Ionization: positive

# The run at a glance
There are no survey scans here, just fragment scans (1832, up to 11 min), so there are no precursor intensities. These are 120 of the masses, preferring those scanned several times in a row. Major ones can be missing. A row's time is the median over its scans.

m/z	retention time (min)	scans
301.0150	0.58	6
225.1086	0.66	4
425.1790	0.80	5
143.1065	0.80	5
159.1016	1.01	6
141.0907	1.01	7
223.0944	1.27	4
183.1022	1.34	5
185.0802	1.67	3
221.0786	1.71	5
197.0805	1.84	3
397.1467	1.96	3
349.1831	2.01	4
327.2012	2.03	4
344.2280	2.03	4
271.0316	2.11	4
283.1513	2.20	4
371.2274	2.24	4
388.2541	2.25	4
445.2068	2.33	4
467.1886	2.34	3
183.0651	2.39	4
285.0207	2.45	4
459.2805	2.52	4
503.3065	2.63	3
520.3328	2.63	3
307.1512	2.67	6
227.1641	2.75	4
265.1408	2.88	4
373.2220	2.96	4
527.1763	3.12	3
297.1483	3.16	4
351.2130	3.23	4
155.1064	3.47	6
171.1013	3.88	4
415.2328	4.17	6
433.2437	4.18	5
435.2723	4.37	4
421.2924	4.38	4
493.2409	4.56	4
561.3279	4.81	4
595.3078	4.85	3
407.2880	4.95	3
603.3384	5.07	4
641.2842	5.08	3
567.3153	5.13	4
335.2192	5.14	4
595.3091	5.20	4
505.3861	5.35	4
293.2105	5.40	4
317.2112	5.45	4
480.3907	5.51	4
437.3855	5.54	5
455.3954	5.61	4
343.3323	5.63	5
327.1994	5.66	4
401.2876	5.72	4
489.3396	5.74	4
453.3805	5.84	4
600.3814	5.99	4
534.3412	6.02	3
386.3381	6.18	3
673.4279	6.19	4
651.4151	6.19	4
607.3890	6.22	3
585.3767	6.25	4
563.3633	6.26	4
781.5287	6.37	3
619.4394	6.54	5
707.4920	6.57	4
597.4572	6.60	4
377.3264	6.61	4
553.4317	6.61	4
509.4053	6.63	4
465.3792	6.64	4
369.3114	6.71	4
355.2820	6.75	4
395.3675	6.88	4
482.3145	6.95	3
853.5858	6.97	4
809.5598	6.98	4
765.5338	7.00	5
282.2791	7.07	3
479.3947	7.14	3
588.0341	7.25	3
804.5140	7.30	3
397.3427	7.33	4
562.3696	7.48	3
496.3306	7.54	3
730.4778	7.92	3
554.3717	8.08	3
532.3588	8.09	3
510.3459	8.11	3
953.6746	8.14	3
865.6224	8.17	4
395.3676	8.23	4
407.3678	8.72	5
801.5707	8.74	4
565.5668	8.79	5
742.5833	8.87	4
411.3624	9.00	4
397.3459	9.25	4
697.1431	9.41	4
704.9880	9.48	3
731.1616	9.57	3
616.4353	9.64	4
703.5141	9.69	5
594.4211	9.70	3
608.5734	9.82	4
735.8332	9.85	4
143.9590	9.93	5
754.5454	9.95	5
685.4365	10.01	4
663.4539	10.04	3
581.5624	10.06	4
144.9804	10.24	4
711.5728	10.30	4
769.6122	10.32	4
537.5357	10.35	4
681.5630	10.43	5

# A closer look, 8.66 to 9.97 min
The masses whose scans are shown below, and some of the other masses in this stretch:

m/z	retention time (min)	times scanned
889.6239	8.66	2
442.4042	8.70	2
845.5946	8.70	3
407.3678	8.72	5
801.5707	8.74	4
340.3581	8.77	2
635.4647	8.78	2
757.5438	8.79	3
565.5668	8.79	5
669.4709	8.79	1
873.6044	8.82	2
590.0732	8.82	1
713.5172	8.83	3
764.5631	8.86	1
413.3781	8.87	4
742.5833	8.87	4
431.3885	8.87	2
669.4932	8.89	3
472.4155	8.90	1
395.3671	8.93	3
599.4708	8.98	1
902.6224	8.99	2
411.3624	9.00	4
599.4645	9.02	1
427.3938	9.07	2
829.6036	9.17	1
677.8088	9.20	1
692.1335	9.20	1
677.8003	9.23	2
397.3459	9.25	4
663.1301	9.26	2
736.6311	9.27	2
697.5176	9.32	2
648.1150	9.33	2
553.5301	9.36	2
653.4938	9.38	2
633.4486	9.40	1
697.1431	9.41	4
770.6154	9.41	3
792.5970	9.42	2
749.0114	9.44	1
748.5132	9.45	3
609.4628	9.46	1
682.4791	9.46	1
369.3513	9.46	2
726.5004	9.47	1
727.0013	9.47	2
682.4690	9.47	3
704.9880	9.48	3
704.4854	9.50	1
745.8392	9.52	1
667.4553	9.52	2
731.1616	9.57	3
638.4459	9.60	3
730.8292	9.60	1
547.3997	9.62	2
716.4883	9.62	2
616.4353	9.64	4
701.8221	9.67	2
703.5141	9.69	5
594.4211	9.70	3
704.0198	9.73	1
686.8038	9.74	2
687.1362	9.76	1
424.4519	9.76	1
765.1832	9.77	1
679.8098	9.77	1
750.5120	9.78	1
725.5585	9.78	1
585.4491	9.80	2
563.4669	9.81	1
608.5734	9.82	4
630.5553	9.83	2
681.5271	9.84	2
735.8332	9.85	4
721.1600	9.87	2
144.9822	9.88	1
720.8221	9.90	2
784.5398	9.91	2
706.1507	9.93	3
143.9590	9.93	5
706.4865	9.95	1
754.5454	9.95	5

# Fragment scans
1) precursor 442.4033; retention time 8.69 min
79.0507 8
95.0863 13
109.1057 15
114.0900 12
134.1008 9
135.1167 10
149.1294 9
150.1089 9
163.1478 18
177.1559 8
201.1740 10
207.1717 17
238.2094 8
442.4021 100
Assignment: Best ion formula, uncertain: C30H52NO+. This scan alone may not settle the call.

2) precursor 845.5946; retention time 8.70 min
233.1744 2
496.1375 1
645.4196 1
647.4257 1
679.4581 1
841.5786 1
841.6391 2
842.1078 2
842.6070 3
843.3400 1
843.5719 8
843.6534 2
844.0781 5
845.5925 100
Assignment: Best ion formula, uncertain: C44H86NaO13+. This scan alone may not settle the call.

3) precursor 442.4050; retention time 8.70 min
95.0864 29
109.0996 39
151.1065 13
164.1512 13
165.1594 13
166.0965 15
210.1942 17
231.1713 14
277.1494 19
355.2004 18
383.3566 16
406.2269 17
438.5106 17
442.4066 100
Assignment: Best ion formula, uncertain: C30H52NO+. This scan alone may not settle the call. Some main peaks are unassigned, so the spectrum may be mixed.

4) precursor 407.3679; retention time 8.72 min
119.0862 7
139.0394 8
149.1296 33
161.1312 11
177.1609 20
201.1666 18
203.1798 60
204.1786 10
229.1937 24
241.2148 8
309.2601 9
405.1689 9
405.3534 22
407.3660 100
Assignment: Ion formula C30H47+; adduct and structure open. This scan alone may not settle the call.

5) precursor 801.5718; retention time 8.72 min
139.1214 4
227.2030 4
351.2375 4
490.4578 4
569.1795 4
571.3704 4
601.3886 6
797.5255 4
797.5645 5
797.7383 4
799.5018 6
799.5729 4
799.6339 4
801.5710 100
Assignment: Best ion formula, uncertain: C42H82NaO12+. This scan alone may not settle the call.

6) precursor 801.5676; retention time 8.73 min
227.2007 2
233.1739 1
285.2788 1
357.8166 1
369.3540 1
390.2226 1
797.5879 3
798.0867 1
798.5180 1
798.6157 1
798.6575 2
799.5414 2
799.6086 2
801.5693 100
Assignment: Best ion formula, uncertain: C42H82NaO12+. This scan alone may not settle the call.

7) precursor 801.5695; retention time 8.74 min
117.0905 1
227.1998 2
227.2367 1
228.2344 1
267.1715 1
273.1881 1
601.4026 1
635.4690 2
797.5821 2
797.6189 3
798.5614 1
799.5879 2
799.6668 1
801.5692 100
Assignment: Best ion formula, uncertain: C42H82NaO12+. This scan alone may not settle the call.

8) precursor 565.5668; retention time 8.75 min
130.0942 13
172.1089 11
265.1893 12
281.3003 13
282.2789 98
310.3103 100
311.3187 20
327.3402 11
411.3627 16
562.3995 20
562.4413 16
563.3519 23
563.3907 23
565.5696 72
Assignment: Best ion formula, uncertain: C36H73N2O2+. (p = 0.81).
Assigned peaks:
- 282.2789 C18H36NO+
- 310.3103 C20H40NO+
- 565.5696 C36H73N2O2+ (precursor)
Candidates for C36H72N2O2 [M+H]+, with the chance of each:
- 20% N-[2-(hexadecanoylamino)ethyl]octadecanamide, CCCCCCCCCCCCCCCCCC(=O)NCCNC(=O)CCCCCCCCCCCCCCC
- 9% N-[4-(hexadecanoylamino)butyl]hexadecanamide, CCCCCCCCCCCCCCCC(=O)NCCCCNC(=O)CCCCCCCCCCCCCCC
- 71% something else

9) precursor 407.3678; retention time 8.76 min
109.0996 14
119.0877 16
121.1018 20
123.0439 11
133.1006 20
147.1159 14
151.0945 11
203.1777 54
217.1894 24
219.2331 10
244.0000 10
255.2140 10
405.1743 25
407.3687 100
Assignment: Ion formula C30H47+; adduct and structure open. This scan alone may not settle the call.

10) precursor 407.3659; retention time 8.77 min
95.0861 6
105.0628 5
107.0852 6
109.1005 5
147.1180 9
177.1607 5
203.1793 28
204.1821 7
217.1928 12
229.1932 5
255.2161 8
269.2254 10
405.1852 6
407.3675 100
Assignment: Best ion formula, uncertain: C30H47+. This scan alone may not settle the call.

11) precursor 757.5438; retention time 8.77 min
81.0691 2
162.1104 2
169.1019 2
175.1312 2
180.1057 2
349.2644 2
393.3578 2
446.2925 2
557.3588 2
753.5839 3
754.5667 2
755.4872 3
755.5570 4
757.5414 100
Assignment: Best ion formula, uncertain: C40H78NaO11+. Another ion of the same compound would help confirm this.

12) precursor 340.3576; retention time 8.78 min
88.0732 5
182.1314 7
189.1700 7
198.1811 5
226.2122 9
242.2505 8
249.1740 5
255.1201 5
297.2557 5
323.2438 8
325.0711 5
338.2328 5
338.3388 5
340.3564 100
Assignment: Best ion formula, uncertain: C22H46NO+. This scan alone may not settle the call.

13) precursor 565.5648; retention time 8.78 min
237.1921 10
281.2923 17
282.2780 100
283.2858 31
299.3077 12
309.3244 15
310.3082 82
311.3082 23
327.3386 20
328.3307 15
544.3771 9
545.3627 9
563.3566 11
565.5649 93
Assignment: Ion formula C36H73N2O2+; adduct and structure open. This scan alone may not settle the call.

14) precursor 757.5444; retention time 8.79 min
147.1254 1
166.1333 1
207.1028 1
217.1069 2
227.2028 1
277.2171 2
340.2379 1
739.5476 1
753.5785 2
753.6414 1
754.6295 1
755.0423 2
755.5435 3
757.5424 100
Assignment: Best ion formula, uncertain: C40H78NaO11+. Another ion of the same compound would help confirm this.

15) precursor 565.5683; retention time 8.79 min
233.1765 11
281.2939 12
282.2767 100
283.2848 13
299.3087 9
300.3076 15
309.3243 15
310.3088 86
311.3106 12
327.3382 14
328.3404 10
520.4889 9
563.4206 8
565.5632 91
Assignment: Ion formula C36H73N2O2+; adduct and structure open. This scan alone may not settle the call.

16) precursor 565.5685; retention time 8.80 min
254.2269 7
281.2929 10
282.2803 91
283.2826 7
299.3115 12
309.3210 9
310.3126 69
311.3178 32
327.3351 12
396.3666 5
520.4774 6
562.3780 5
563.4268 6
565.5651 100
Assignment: Ion formula C36H73N2O2+; adduct and structure open. This scan alone may not settle the call.

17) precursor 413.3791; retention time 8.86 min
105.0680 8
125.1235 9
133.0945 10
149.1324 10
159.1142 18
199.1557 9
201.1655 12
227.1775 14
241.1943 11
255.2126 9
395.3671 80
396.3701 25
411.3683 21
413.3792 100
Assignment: Best ion formula, uncertain: C29H49O+.

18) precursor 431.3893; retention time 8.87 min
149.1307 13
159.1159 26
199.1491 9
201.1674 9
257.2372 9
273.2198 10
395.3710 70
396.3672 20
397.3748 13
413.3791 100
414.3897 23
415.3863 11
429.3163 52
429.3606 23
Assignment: Best ion formula, uncertain: C29H51O2+.

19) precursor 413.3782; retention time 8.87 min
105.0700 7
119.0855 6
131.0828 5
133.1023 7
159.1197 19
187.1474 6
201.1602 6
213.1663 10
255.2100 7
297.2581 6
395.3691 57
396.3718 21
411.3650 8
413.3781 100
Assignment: C29H49O+; most likely C29H48O as [M+H]+. No structure assigned.

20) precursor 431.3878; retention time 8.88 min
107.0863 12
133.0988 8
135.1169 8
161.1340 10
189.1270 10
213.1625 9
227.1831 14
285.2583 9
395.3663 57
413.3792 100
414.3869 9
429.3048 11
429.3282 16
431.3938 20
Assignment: Ion formula C29H51O2+; adduct and structure open. (p = 0.99).
Assigned peaks:
- 107.0863 C8H11+
- 135.1169 C10H15+
- 189.1270 C13H17O+
- 285.2583 C21H33+ (C8H18O2 lost)
- 395.3663 C29H47+ (2 H2O lost)
- 413.3792 C29H49O+ (H2O lost)

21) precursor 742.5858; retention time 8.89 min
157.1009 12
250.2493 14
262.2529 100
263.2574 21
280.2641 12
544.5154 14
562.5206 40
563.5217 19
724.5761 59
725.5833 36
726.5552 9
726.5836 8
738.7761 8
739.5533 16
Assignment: Ion formula C42H80NO9+; adduct and structure open. This scan alone may not settle the call.

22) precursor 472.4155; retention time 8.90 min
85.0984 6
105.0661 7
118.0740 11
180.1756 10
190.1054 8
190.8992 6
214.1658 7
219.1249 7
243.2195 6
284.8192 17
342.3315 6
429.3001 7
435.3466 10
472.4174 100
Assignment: Ion formula C31H54NO2+; adduct and structure open. Another ion of the same compound would help confirm this.

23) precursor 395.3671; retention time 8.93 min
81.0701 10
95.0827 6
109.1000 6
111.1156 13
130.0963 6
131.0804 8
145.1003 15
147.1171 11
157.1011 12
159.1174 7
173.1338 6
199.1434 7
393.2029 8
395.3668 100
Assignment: Best ion formula, uncertain: C29H47+.

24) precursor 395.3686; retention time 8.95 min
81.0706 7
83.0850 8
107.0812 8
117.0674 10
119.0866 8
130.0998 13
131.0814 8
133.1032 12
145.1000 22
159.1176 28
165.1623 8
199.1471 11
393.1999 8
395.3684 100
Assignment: Best ion formula, uncertain: C29H47+. This scan alone may not settle the call.

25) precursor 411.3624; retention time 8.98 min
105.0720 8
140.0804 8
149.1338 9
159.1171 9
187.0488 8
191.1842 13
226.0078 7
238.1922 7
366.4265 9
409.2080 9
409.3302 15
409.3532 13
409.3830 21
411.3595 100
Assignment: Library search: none. Formula: undetermined. Fragments with one fitting formula: 159.1171 C12H15+.

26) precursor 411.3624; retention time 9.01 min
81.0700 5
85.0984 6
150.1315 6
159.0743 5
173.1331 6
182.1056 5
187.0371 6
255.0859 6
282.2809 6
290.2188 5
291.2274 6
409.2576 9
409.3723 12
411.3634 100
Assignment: Best ion formula, uncertain: C29H47O+. This scan alone may not settle the call.

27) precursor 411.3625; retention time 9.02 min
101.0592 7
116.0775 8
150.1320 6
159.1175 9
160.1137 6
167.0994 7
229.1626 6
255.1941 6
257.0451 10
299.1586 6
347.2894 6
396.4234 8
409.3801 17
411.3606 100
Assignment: Best ion formula, uncertain: C29H47O+. This scan alone may not settle the call.

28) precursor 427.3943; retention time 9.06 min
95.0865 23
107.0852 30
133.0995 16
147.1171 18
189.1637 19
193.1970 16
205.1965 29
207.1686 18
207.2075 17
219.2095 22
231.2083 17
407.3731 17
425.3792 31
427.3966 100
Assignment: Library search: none. Formula: undetermined. Fragments with one fitting formula: 147.1171 C11H15+, 107.0852 C8H11+.

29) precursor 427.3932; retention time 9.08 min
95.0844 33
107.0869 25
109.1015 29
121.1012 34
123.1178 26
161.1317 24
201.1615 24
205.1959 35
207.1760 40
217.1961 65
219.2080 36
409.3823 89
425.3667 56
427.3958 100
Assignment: Ion formula C30H51O+; adduct and structure open.

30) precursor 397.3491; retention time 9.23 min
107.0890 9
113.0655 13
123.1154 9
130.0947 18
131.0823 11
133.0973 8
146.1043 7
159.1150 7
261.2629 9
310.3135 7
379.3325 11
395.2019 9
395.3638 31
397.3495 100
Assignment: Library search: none. Formula: undetermined. Fragments with one fitting formula: 133.0973 C5H13N2O2+.

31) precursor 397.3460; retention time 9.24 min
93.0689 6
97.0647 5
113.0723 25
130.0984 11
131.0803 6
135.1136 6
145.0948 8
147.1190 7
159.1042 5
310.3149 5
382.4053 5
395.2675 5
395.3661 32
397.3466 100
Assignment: Best ion formula, uncertain: C28H45O+. This scan alone may not settle the call.

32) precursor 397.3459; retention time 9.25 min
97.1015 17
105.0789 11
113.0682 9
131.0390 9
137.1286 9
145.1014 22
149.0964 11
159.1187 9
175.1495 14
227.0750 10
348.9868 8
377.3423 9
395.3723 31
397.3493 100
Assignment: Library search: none. Formula: undetermined. Fragments with one fitting formula: 149.0964 C10H13O+, 145.1014 C11H13+, 97.1015 C7H13+.

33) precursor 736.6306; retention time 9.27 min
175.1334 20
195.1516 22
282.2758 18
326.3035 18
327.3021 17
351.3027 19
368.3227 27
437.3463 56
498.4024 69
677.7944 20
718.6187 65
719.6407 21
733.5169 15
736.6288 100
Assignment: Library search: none. Formula: undetermined. Neutral losses: H2O to 718.6187.

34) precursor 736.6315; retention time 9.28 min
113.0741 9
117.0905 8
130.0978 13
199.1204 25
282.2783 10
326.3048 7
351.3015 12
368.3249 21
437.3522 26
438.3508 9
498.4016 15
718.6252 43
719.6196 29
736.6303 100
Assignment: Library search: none. Formula: undetermined. Fragments with one fitting formula: 130.0978 C5H12N3O+.

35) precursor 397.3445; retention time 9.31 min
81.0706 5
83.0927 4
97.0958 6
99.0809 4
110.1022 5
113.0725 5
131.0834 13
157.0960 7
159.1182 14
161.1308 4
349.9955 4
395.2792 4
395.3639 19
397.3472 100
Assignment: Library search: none. Formula: undetermined. Fragments with one fitting formula: 99.0809 C6H11O+.

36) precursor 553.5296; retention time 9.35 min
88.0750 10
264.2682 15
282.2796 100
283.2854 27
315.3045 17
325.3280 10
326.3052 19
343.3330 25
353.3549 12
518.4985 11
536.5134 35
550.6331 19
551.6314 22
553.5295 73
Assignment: Tentatively the lipid Cer 34:2;O2 (C34H65NO3, [M+NH4]+). This scan alone may not settle the call. (p = 0.69).
Assigned peaks:
- 88.0750 C4H10NO+
- 264.2682 C18H34N+
- 282.2796 C18H36NO+
- 326.3052 C20H40NO2+
- 343.3330 C20H43N2O2+
- 553.5295 C34H69N2O3+ (precursor)

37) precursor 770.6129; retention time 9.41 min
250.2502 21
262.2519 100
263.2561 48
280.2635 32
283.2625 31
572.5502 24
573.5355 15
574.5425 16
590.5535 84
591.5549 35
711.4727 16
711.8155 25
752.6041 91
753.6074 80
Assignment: Ion formula C44H84NO9+; adduct and structure open. This scan alone may not settle the call.

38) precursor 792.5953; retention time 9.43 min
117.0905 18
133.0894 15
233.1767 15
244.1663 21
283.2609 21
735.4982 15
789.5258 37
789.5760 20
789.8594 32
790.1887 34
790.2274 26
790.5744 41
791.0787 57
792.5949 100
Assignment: Best ion formula, uncertain: C44H83NNaO9+. Another ion of the same compound would help confirm this.

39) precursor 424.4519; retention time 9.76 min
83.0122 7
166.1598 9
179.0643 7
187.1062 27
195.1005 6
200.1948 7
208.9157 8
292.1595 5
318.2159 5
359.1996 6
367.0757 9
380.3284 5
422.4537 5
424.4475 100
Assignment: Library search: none. Formula: undetermined. Fragments with one fitting formula: 83.0122 C4H3O2+.

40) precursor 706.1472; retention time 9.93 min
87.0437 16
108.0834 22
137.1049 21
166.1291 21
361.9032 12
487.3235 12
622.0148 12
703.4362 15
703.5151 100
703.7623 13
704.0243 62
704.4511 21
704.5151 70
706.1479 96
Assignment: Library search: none. Formula: undetermined. Fragments with one fitting formula: 87.0437 C4H7O2+.

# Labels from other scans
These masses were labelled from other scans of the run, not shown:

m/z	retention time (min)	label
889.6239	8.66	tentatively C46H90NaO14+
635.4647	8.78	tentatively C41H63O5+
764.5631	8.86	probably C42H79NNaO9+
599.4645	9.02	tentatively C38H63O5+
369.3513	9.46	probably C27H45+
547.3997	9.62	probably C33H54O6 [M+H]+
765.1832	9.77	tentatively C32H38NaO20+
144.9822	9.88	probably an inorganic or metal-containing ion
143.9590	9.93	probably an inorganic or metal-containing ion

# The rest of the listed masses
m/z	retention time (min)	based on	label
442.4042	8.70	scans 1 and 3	tentatively C30H52NO+
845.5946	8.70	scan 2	tentatively C44H86NaO13+
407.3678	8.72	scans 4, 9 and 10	probably C30H47+
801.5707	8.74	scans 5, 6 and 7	tentatively C42H82NaO12+
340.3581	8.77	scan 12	tentatively C22H46NO+
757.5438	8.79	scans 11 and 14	tentatively C40H78NaO11+
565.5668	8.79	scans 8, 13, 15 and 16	tentatively C36H73N2O2+
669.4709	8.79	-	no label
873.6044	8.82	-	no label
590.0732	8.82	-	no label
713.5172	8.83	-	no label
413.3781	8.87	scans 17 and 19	probably C29H48O [M+H]+
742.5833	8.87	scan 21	probably C42H80NO9+
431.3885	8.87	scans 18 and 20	tentatively C29H51O2+
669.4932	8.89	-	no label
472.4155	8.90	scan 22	probably C31H54NO2+
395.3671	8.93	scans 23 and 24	tentatively C29H47+
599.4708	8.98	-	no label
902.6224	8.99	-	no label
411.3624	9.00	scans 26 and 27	tentatively C29H47O+
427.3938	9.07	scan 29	probably C30H51O+
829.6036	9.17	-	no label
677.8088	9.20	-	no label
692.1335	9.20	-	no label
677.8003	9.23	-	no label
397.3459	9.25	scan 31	tentatively C28H45O+
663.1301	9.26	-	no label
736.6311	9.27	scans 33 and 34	no label
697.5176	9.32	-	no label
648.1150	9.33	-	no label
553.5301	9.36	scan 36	tentatively Cer 34:2;O2, C34H65NO3 [M+NH4]+
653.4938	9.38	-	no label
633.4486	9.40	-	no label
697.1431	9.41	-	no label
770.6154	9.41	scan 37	probably C44H84NO9+
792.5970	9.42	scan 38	tentatively C44H83NNaO9+
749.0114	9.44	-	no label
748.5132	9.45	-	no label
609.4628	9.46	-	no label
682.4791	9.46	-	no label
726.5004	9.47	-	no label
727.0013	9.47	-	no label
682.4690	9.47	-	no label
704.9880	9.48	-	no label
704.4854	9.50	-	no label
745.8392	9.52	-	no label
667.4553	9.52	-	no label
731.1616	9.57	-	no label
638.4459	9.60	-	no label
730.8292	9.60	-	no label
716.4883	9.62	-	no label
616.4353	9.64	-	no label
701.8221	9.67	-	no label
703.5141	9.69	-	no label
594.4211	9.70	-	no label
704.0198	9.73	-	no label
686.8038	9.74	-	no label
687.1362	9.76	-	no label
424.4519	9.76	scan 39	no label
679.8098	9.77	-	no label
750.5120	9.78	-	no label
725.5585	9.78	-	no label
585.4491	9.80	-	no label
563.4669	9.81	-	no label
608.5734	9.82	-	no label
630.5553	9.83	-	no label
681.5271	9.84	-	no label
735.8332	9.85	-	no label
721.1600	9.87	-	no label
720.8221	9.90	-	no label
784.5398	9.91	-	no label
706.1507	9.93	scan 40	no label
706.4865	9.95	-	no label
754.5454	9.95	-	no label